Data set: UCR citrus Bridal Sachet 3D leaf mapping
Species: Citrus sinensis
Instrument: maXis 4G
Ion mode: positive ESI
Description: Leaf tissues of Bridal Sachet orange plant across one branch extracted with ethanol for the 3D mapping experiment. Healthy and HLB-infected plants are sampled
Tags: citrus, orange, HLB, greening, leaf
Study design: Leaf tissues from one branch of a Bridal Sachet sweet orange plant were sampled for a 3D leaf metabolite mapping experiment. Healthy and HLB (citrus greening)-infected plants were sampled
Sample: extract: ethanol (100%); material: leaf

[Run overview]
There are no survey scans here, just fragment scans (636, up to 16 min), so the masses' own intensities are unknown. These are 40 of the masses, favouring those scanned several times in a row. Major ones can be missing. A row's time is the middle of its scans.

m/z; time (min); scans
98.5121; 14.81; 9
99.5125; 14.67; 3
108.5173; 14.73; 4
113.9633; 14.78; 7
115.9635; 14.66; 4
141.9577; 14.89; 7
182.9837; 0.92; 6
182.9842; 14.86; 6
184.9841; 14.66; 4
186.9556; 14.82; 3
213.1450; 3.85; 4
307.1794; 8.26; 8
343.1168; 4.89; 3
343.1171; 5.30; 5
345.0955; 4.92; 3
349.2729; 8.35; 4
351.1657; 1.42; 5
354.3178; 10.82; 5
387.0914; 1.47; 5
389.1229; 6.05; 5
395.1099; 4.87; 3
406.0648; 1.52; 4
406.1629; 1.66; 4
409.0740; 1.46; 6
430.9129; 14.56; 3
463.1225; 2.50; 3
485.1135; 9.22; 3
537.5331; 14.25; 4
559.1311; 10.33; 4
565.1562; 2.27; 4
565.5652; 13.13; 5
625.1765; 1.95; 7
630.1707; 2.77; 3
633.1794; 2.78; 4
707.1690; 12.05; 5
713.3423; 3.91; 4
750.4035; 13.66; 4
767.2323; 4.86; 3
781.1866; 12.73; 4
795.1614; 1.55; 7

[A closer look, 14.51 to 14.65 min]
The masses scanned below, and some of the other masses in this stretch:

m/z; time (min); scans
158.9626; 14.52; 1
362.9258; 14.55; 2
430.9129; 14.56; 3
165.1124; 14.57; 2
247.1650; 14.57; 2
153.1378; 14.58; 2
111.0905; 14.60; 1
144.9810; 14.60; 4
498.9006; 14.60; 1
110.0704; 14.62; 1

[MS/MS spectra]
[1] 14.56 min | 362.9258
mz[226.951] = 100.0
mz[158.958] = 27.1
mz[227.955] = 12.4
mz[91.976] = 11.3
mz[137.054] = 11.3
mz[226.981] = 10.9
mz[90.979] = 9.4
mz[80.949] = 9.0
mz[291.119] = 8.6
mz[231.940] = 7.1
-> Reads as salt cluster ion. (p = 0.80)

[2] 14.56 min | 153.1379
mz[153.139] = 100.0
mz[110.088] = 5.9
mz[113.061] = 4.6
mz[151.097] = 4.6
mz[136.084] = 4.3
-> The ion is C9H17N2+. This scan alone may not settle the call.

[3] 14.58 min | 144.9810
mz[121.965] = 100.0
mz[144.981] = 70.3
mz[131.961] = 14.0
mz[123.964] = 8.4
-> Reads as inorganic or metal-containing ion. (p = 0.80)

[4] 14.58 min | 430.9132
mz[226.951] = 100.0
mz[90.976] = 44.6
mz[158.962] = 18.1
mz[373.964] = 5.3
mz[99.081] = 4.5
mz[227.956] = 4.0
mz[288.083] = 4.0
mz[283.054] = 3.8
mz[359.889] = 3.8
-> Reads as salt cluster ion. (p = 0.80)

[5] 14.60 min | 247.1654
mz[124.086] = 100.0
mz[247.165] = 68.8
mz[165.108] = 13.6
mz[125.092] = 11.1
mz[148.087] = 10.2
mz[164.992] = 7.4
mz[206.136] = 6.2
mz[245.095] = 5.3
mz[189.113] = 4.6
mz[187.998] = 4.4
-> The ion is C12H19N6+. This scan alone may not settle the call. (p = 0.97).
Peak assignments:
247.165 C12H19N6+ precursor
189.113 C10H13N4+
148.087 C8H10N3+
124.086 C6H10N3+

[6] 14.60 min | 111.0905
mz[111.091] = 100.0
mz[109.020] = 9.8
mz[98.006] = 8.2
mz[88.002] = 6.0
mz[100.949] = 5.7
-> Tentative composition C6H11N2+.

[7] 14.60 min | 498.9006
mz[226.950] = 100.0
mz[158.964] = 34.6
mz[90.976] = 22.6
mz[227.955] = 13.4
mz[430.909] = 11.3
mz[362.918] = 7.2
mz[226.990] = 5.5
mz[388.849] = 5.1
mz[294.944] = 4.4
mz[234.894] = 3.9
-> Reads as salt cluster ion. (p = 0.80)

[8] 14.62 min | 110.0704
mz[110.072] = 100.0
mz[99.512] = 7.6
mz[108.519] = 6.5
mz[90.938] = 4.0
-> Tentative composition C5H8N3+. This scan alone may not settle the call.

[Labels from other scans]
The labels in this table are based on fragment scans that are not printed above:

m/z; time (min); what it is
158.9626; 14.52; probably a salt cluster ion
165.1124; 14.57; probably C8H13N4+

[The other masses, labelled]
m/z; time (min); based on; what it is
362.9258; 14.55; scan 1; probably a salt cluster ion
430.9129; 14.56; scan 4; probably a salt cluster ion
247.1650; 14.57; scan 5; probably C12H19N6+
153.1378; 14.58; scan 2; probably C9H17N2+
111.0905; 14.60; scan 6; tentatively C6H11N2+
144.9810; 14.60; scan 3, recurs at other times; probably an inorganic or metal-containing ion (perhaps background, or a peak's tail)
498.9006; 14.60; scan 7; probably a salt cluster ion
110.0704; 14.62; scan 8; tentatively C5H8N3+